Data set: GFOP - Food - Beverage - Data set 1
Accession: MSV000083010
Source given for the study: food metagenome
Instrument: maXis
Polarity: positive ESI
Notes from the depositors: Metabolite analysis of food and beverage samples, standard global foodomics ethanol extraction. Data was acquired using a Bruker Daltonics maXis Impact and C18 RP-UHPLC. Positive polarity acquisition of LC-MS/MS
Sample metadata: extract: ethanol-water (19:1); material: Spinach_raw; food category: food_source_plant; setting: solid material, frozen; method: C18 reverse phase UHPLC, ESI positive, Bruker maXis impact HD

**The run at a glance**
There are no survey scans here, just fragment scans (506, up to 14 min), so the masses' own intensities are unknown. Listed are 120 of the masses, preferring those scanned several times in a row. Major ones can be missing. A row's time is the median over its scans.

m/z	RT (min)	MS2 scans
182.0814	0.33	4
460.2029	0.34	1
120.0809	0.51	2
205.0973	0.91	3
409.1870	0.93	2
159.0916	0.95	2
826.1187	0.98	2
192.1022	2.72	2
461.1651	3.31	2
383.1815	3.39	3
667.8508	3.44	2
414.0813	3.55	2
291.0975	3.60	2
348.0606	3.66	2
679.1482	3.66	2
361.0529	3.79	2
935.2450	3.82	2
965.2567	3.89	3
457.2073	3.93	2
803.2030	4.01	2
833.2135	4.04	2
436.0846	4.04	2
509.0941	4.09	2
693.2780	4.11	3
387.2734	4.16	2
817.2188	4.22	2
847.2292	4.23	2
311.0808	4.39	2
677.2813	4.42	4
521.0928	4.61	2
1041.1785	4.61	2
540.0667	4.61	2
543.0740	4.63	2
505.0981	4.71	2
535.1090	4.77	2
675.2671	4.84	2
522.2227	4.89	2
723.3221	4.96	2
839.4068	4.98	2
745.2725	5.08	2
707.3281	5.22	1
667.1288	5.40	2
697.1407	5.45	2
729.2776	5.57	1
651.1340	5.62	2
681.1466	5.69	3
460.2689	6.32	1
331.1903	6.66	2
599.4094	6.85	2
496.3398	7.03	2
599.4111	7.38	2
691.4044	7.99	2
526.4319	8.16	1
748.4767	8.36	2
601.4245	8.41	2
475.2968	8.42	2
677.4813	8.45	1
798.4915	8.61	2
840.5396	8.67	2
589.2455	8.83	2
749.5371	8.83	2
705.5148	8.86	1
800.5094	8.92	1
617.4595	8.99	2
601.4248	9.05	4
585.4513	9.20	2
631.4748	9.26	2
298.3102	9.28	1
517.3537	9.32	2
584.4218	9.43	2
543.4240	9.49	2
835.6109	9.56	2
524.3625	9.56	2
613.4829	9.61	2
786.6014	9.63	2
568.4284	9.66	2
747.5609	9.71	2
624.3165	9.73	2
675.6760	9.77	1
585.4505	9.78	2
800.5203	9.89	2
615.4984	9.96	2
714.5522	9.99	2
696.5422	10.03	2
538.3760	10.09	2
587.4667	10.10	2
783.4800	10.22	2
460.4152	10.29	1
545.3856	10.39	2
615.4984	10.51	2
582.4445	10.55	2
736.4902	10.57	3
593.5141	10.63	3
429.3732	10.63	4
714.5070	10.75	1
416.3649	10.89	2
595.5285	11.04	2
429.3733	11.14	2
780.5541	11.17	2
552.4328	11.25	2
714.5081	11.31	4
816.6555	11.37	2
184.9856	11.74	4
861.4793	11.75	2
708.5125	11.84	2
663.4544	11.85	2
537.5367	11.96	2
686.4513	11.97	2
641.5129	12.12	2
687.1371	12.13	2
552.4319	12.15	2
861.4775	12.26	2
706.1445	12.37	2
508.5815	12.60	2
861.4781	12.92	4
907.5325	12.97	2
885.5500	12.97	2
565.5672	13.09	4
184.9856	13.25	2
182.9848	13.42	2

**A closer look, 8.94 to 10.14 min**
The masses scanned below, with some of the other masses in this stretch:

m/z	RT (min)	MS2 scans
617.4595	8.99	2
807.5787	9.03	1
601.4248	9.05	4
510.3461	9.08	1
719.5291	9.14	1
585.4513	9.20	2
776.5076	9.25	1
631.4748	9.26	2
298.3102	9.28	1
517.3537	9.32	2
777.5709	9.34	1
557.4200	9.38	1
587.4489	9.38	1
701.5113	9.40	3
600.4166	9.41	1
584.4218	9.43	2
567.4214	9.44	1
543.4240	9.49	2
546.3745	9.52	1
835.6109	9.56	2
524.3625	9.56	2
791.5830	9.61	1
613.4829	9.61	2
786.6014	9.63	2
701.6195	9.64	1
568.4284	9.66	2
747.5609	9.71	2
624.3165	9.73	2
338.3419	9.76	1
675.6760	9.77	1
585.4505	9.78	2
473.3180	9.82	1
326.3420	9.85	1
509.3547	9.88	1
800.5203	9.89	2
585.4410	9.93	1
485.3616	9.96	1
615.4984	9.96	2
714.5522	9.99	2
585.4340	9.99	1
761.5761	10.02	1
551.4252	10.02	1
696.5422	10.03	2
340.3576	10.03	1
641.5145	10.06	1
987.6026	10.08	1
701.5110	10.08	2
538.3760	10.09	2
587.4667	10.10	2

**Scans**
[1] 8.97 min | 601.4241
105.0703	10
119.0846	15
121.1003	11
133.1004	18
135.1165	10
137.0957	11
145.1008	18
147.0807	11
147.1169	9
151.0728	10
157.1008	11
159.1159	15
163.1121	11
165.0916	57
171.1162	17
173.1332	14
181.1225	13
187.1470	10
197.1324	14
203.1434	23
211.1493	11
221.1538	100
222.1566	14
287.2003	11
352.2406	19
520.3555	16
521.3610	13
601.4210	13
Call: The ion is C40H57O4+. Class: Prenol lipids.
Peak formulas, by exact mass: 601.4210: C40H57O4+ (precursor); 521.3610: C34H49O4+ (C6H8 lost); 520.3555: C34H48O4+•; 352.2406: C24H32O2+•; 287.2003: C19H27O2+; 221.1538: C14H21O2+; 203.1434: C14H19O+; 197.1324: C15H17+; 181.1225: C11H17O2+; 173.1332: C13H17+; 171.1162: C13H15+; 165.0916: C10H13O2+; 163.1121: C11H15O+; 157.1008: C12H13+; 147.1169: C11H15+; 147.0807: C10H11O+; 145.1008: C11H13+; 137.0957: C9H13O+; 135.1165: C10H15+; 133.1004: C10H13+; 121.1003: C9H13+; 119.0846: C9H11+; 105.0703: C8H9+

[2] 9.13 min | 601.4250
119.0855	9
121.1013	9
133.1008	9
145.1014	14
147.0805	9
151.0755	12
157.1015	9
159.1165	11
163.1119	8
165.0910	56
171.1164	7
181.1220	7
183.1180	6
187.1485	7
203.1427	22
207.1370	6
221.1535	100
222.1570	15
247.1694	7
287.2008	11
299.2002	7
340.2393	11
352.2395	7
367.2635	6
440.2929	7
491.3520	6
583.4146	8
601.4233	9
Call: Tentative composition C40H57O4+.
Peak formulas, by exact mass: 601.4233: C40H57O4+ (precursor); 583.4146: C40H55O3+ (H2O lost); 491.3520: C33H47O3+; 367.2635: C25H35O2+; 340.2393: C23H32O2+•; 299.2002: C20H27O2+; 287.2008: C19H27O2+; 247.1694: C16H23O2+; 221.1535: C14H21O2+; 203.1427: C14H19O+; 187.1485: C14H19+; 181.1220: C11H17O2+; 171.1164: C13H15+; 165.0910: C10H13O2+; 163.1119: C11H15O+; 159.1165: C12H15+; 157.1015: C12H13+; 151.0755: C9H11O2+; 147.0805: C10H11O+; 145.1014: C11H13+; 133.1008: C10H13+; 121.1013: C9H13+; 119.0855: C9H11+

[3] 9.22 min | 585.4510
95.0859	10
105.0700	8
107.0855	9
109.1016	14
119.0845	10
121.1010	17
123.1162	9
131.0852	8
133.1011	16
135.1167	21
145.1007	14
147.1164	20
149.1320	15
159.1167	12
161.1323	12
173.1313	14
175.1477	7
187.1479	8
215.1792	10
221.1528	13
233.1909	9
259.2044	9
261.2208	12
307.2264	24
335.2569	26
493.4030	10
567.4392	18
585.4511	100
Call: The ion is C37H61O5+. Class: Glycerolipids.
Peak formulas, by exact mass: 585.4511: C37H61O5+ (precursor); 567.4392: C37H59O4+ (H2O lost); 493.4030: C34H53O2+ (C3H8O3 lost); 307.2264: C19H31O3+; 261.2208: C18H29O+; 233.1909: C16H25O+; 221.1528: C14H21O2+; 215.1792: C16H23+; 187.1479: C14H19+; 175.1477: C13H19+; 161.1323: C12H17+; 159.1167: C12H15+; 149.1320: C11H17+; 147.1164: C11H15+; 145.1007: C11H13+; 135.1167: C10H15+; 133.1011: C10H13+; 131.0852: C10H11+; 123.1162: C9H15+; 121.1010: C9H13+; 109.1016: C8H13+; 107.0855: C8H11+; 105.0700: C8H9+; 95.0859: C7H11+

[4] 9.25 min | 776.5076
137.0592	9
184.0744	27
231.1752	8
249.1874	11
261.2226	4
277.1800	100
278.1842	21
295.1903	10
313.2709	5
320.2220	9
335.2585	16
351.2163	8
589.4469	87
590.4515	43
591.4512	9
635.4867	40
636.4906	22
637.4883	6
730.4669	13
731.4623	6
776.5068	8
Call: Tentative composition C40H75NO11P+.
Peak formulas, by exact mass: 776.5068: C40H75NO11P+ (precursor); 730.4669: C38H69NO10P+ (C2H6O lost); 635.4867: C38H67O7+; 589.4469: C36H61O6+; 351.2163: C20H31O5+; 335.2585: C21H35O3+; 320.2220: C19H30NO3+; 295.1903: C17H27O4+; 277.1800: C17H25O3+; 231.1752: C16H23O+; 184.0744: C5H15NO4P+; 137.0592: C8H9O2+

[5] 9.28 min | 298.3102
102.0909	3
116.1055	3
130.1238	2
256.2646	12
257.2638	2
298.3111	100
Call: Ion C19H40NO+, likely [M+H]+ of C19H39NO; structure open. Class: Fatty Acyls.
Peak formulas, by exact mass: 298.3111: C19H40NO+ (precursor); 256.2646: C16H34NO+ (C3H6 lost); 102.0909: C5H12NO+

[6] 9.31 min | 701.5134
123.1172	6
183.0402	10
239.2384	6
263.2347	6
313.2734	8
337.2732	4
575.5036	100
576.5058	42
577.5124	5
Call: [M+H]+ of C39H73O8P; a weak lead is 1-palmitoyl-2-linoleoyl-glycero-3-phosphoethanol, CCCCCC=CCC=CCCCCCCCC(=O)OC(COC(=O)CCCCCCCCCCCCCCC)COP(=O)(O)OCC or something close to it. Class: Glycerophospholipids.
Peak formulas, by exact mass: 575.5036: C37H67O4+; 337.2732: C21H37O3+; 313.2734: C19H37O3+; 123.1172: C9H15+

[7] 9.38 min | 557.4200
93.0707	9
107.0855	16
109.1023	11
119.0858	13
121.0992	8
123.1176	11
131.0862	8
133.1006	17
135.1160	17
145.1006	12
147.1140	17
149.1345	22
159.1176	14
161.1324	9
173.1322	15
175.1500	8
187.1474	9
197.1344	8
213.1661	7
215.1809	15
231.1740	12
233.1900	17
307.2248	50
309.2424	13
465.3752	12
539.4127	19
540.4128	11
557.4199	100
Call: Low-mass fragments fit 173.1322 C13H17+, 161.1324 C12H17+, 133.1006 C10H13+, 119.0858 C9H11+, 107.0855 C8H11+.

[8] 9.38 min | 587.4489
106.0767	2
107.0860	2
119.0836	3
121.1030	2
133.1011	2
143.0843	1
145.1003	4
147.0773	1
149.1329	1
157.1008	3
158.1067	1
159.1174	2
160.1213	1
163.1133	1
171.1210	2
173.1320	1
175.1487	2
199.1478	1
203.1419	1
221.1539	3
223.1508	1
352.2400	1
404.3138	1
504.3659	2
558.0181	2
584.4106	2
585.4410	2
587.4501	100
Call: Low-mass fragments fit 173.1320 C13H17+, 159.1174 C12H15+, 157.1008 C12H13+, 149.1329 C11H17+, 133.1011 C10H13+, 107.0860 C8H11+.

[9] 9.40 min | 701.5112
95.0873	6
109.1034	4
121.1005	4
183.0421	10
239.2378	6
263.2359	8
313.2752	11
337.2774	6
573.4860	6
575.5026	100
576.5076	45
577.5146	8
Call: [M+H]+ of C39H73O8P; a weak lead is 1-palmitoyl-2-linoleoyl-glycero-3-phosphoethanol, CCCCCC=CCC=CCCCCCCCC(=O)OC(COC(=O)CCCCCCCCCCCCCCC)COP(=O)(O)OCC or something close to it. Class: Glycerophospholipids.
Peak formulas, by exact mass: 575.5026: C37H67O4+; 573.4860: C37H65O4+; 239.2378: C16H31O+; 183.0421: C5H12O5P+; 121.1005: C9H13+

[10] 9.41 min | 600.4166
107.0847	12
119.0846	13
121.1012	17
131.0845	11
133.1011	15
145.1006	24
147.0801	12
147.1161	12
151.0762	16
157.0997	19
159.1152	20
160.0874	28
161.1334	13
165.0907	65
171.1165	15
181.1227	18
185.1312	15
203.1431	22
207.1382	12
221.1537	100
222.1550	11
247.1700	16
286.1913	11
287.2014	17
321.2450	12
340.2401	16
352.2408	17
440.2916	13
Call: Low-mass fragments fit 171.1165 C13H15+, 160.0874 C9H10N3+, 145.1006 C11H13+, 133.1011 C10H13+, 121.1012 C9H13+.

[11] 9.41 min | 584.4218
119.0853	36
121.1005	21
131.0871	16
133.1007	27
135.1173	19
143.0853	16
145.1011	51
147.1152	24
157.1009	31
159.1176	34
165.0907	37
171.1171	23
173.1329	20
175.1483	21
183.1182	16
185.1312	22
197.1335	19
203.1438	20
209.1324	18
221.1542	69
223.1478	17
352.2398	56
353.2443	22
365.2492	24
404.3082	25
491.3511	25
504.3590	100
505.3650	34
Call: Low-mass fragments fit 173.1329 C13H17+, 171.1171 C13H15+, 157.1009 C12H13+, 145.1011 C11H13+, 143.0853 C11H11+, 135.1173 C10H15+, 133.1007 C10H13+, 119.0853 C9H11+.

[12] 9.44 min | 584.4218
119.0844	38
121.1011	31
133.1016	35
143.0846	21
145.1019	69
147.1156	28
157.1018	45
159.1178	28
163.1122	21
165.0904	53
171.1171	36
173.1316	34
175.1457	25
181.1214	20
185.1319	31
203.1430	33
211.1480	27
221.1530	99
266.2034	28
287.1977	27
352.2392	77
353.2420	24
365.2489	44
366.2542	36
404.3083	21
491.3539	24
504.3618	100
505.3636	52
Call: Low-mass fragments fit 171.1171 C13H15+, 163.1122 C11H15O+, 157.1018 C12H13+, 145.1019 C11H13+, 133.1016 C10H13+, 121.1011 C9H13+.

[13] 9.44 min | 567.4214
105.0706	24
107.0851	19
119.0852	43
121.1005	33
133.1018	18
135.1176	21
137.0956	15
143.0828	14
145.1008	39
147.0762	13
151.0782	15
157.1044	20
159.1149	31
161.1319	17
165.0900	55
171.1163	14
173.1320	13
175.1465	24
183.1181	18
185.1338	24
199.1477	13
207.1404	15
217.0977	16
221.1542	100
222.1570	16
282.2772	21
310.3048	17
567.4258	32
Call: The ion is C40H55O2+.

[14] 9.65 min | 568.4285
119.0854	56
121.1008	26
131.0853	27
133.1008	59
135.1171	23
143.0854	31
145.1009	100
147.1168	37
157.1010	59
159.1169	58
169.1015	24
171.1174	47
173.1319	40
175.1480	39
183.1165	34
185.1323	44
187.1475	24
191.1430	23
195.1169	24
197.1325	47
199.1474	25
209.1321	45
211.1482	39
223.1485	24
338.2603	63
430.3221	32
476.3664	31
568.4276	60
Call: Low-mass fragments fit 173.1319 C13H17+, 171.1174 C13H15+, 169.1015 C13H13+, 159.1169 C12H15+, 157.1010 C12H13+, 147.1168 C11H15+, 145.1009 C11H13+, 143.0854 C11H11+, 135.1171 C10H15+, 133.1008 C10H13+, 131.0853 C10H11+, 121.1008 C9H13+, 119.0854 C9H11+. Tentative formulas, best first: C36H59NO2P+, score 0.14.

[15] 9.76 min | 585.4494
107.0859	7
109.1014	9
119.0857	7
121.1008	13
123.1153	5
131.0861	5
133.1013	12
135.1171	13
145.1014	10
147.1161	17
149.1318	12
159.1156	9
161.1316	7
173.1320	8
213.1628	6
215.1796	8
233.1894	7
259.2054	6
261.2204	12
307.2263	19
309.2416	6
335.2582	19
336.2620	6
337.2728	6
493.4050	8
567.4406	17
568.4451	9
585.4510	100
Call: Tentative composition C37H61O5+.
Peak formulas, by exact mass: 585.4510: C37H61O5+ (precursor); 567.4406: C37H59O4+ (H2O lost); 493.4050: C34H53O2+ (C3H8O3 lost); 337.2728: C21H37O3+; 335.2582: C21H35O3+; 309.2416: C19H33O3+; 307.2263: C19H31O3+; 261.2204: C18H29O+; 259.2054: C18H27O+; 233.1894: C16H25O+; 215.1796: C16H23+; 173.1320: C13H17+; 161.1316: C12H17+; 149.1318: C11H17+; 147.1161: C11H15+; 145.1014: C11H13+; 135.1171: C10H15+; 133.1013: C10H13+; 131.0861: C10H11+; 121.1008: C9H13+; 119.0857: C9H11+; 109.1014: C8H13+; 107.0859: C8H11+

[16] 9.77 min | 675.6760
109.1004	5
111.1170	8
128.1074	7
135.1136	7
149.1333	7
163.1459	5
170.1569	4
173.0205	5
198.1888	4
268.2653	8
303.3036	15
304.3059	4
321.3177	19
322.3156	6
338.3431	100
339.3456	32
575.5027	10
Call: A weak lead: FA 22:1 amide, C22H43NO, [2M+H]+. Another ion of the same compound would help confirm this.
Peak formulas, by exact mass: 338.3431: C22H44NO+; 303.3036: C22H39+; 149.1333: C11H17+; 135.1136: C5H15N2O2+; 128.1074: C7H14NO+; 111.1170: C8H15+; 109.1004: C8H13+

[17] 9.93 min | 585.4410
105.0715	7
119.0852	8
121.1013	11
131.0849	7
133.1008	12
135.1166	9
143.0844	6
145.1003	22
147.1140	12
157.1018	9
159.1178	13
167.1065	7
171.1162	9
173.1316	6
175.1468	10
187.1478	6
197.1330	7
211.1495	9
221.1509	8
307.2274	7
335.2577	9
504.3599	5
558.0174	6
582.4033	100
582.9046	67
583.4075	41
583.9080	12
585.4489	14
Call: Low-mass fragments fit 157.1018 C12H13+, 135.1166 C10H15+, 133.1008 C10H13+, 121.1013 C9H13+, 119.0852 C9H11+.

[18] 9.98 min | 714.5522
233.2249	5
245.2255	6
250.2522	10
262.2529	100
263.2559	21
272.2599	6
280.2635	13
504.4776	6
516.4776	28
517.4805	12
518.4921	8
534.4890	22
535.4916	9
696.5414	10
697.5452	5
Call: A weak lead: HexCer 34:2;O3, C40H75NO9, [M+H]+.
Peak formulas, by exact mass: 696.5414: C40H74NO8+ (H2O lost); 534.4890: C34H64NO3+; 518.4921: C34H64NO2+; 516.4776: C34H62NO2+; 504.4776: C33H62NO2+; 280.2635: C18H34NO+; 262.2529: C18H32N+; 250.2522: C17H32N+; 245.2255: C18H29+

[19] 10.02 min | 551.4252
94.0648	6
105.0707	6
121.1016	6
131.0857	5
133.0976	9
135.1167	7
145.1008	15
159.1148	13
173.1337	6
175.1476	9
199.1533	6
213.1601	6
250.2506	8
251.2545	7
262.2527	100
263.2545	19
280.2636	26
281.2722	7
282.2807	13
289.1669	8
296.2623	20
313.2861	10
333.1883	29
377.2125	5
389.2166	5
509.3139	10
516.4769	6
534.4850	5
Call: Low-mass fragments fit 145.1008 C11H13+, 135.1167 C10H15+, 133.0976 C5H13N2O2+, 121.1016 C9H13+, 94.0648 C6H8N+.

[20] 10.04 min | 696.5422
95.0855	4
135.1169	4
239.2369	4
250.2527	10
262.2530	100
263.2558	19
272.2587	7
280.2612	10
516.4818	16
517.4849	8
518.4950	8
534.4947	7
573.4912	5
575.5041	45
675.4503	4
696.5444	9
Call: Appears at about the same time as scan 18, and together they fit one molecule, C40H75NO9, as [M+H]+ there and [M+H-H2O]+ here. Going by this scan only: A weak lead: HexCer 34:3;O2, C40H73NO8, [M+H]+.
Peak formulas, by exact mass: 696.5444: C40H74NO8+ (precursor); 575.5041: C37H67O4+; 518.4950: C34H64NO2+; 272.2587: C16H34NO2+; 262.2530: C18H32N+; 250.2527: C17H32N+; 239.2369: C16H31O+; 135.1169: C10H15+; 95.0855: C7H11+

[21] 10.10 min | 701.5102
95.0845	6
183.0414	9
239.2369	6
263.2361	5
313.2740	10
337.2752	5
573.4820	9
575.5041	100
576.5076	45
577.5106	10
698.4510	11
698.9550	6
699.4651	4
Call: [M+H]+ of C39H73O8P; a weak lead is 1-palmitoyl-2-linoleoyl-glycero-3-phosphoethanol, CCCCCC=CCC=CCCCCCCCC(=O)OC(COC(=O)CCCCCCCCCCCCCCC)COP(=O)(O)OCC or something close to it. Class: Glycerophospholipids.
Peak formulas, by exact mass: 575.5041: C37H67O4+; 313.2740: C19H37O3+; 263.2361: C18H31O+; 239.2369: C16H31O+; 183.0414: C5H12O5P+

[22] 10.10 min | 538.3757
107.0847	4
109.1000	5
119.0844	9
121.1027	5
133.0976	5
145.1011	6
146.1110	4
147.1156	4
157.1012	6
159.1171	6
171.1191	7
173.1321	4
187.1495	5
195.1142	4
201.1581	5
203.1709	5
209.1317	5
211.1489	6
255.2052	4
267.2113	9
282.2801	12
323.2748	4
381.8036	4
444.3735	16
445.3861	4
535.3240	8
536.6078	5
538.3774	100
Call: Low-mass fragments fit 173.1321 C13H17+, 159.1171 C12H15+, 157.1012 C12H13+, 145.1011 C11H13+, 133.0976 C5H13N2O2+.

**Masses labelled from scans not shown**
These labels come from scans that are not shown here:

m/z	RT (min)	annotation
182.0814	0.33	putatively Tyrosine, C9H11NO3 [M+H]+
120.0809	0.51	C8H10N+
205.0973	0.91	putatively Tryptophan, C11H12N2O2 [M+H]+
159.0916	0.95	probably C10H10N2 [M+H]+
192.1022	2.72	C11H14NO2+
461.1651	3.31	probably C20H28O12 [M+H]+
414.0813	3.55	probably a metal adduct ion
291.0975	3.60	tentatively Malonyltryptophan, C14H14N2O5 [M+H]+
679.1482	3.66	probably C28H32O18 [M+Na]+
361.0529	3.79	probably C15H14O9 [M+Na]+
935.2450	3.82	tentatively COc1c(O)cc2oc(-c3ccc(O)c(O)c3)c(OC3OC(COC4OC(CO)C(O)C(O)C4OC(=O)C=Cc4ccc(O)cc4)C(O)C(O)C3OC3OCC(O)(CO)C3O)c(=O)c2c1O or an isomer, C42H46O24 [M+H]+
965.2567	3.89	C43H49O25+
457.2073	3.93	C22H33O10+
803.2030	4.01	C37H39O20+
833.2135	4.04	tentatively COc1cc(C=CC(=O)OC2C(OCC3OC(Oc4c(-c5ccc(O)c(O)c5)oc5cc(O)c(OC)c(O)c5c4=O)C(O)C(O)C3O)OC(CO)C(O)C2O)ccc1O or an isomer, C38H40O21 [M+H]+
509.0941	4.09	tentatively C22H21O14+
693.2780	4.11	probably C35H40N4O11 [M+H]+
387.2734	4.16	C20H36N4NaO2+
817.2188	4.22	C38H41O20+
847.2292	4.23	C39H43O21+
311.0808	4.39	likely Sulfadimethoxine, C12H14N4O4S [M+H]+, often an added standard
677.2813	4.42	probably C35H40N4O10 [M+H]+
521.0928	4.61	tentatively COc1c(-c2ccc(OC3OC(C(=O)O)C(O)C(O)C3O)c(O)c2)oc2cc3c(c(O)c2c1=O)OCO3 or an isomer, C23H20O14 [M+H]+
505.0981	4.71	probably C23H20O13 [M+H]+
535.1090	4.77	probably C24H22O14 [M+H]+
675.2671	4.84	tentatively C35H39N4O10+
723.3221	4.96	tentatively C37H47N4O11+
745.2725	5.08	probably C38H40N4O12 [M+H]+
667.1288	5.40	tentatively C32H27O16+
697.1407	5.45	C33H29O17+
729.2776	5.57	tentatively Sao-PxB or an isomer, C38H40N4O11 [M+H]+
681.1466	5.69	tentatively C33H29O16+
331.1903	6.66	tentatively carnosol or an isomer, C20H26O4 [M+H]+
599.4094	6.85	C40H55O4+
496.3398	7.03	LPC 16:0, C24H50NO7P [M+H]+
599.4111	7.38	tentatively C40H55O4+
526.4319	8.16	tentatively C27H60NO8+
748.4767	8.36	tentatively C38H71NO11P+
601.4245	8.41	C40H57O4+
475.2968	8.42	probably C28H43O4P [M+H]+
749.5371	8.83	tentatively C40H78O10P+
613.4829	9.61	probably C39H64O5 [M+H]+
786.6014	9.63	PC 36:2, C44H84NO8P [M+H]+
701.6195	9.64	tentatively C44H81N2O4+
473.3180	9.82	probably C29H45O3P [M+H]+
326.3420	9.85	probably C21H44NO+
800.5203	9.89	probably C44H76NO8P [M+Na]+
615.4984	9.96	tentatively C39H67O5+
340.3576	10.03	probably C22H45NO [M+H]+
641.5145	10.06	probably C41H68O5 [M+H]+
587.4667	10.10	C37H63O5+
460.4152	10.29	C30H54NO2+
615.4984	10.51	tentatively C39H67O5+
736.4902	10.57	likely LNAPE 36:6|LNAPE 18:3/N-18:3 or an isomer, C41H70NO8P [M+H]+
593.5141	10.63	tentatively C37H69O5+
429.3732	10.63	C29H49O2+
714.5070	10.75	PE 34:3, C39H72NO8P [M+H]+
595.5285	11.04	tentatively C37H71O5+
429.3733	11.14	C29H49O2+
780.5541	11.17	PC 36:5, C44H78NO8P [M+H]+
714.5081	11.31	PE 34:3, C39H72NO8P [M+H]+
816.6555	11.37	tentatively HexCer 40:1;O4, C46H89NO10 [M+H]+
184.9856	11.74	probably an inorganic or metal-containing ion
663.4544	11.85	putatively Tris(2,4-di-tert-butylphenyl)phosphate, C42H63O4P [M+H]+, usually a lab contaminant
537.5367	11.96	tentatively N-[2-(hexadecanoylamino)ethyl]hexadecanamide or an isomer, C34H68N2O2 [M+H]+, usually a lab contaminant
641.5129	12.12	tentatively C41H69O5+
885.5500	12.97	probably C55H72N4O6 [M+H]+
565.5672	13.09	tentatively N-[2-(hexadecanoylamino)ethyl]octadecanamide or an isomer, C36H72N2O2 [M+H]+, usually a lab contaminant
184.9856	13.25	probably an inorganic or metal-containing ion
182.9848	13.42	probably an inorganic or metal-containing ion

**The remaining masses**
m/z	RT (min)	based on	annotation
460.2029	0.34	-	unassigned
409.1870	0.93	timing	probably [2M+H]+ of the molecule that gives 205.0973 (putatively Tryptophan)
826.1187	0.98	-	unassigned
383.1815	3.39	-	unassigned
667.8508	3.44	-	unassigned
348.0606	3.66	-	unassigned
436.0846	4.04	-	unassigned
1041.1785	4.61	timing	probably [2M+H]+ of the molecule that gives 521.0928 (C23H20O14)
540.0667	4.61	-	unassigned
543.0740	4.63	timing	probably [M+Na]+ of the molecule that gives 521.0928 (C23H20O14)
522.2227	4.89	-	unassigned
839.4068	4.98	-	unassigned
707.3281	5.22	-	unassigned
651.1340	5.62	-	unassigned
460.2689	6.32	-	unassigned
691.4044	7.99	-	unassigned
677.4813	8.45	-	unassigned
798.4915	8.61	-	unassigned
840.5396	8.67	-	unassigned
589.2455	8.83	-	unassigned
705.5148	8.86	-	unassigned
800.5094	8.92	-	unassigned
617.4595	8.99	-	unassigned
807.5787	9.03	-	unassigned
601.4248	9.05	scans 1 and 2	C40H57O4+
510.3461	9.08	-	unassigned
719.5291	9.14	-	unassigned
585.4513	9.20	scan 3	C37H61O5+
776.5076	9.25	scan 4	tentatively C40H75NO11P+
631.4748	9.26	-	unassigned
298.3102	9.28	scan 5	probably C19H39NO [M+H]+
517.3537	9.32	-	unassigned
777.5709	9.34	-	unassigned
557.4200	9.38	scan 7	unassigned
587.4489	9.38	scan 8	unassigned
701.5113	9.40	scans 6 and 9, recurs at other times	tentatively 1-palmitoyl-2-linoleoyl-glycero-3-phosphoethanol or an isomer, C39H73O8P [M+H]+ (perhaps background, or a peak's tail)
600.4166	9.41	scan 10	unassigned
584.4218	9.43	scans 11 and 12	unassigned
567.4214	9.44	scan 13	probably C40H55O2+
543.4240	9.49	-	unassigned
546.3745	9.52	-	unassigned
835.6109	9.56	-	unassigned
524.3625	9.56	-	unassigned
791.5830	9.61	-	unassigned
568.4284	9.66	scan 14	unassigned
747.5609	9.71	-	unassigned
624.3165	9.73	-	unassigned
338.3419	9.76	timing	probably [M+H]+ of the molecule that gives 675.6760 (tentatively FA 22:1 amide), usually a lab contaminant
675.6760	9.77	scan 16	tentatively FA 22:1 amide, C22H43NO [2M+H]+, usually a lab contaminant
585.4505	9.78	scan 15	tentatively C37H61O5+
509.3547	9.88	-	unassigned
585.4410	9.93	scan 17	unassigned
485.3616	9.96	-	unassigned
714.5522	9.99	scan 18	tentatively HexCer 34:2;O3, C40H75NO9 [M+H]+
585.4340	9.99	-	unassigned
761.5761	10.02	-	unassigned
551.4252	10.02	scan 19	unassigned
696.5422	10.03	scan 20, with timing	tentatively HexCer 34:3;O2, C40H73NO8 [M+H]+, though it may just be [M+H-H2O]+ of the molecule that gives 714.5522 (tentatively HexCer 34:2;O3)
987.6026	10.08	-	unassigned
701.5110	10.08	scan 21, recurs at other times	tentatively 1-palmitoyl-2-linoleoyl-glycero-3-phosphoethanol or an isomer, C39H73O8P [M+H]+ (perhaps background, or a peak's tail)
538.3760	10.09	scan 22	unassigned
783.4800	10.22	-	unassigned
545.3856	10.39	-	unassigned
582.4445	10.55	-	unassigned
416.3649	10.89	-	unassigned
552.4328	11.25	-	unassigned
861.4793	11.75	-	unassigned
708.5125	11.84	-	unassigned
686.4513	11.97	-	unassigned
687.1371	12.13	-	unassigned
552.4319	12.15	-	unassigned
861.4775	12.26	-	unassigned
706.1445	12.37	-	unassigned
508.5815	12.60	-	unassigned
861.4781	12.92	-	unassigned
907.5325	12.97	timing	probably [M+Na]+ of the molecule that gives 885.5500 (C55H72N4O6)

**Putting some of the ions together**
- At 0.91 min, 2 masses probably come from one molecule, putatively Tryptophan (C11H12N2O2): 205.0973 [M+H]+ and 409.1870 [2M+H]+.
- At 4.61 min, 3 masses probably come from one molecule, tentatively COc1c(-c2ccc(OC3OC(C(=O)O)C(O)C(O)C3O)c(O)c2)oc2cc3c(c(O)c2c1=O)OCO3 or an isomer (C23H20O14): 521.0928 [M+H]+, 543.0740 [M+Na]+ and 1041.1785 [2M+H]+.
- At 9.77 min, 2 masses probably come from one molecule, tentatively FA 22:1 amide (C22H43NO), usually a lab contaminant: 675.6760 [2M+H]+ and 338.3419 [M+H]+.
- At 12.97 min, 2 masses probably come from one molecule, C55H72N4O6: 885.5500 [M+H]+ and 907.5325 [M+Na]+.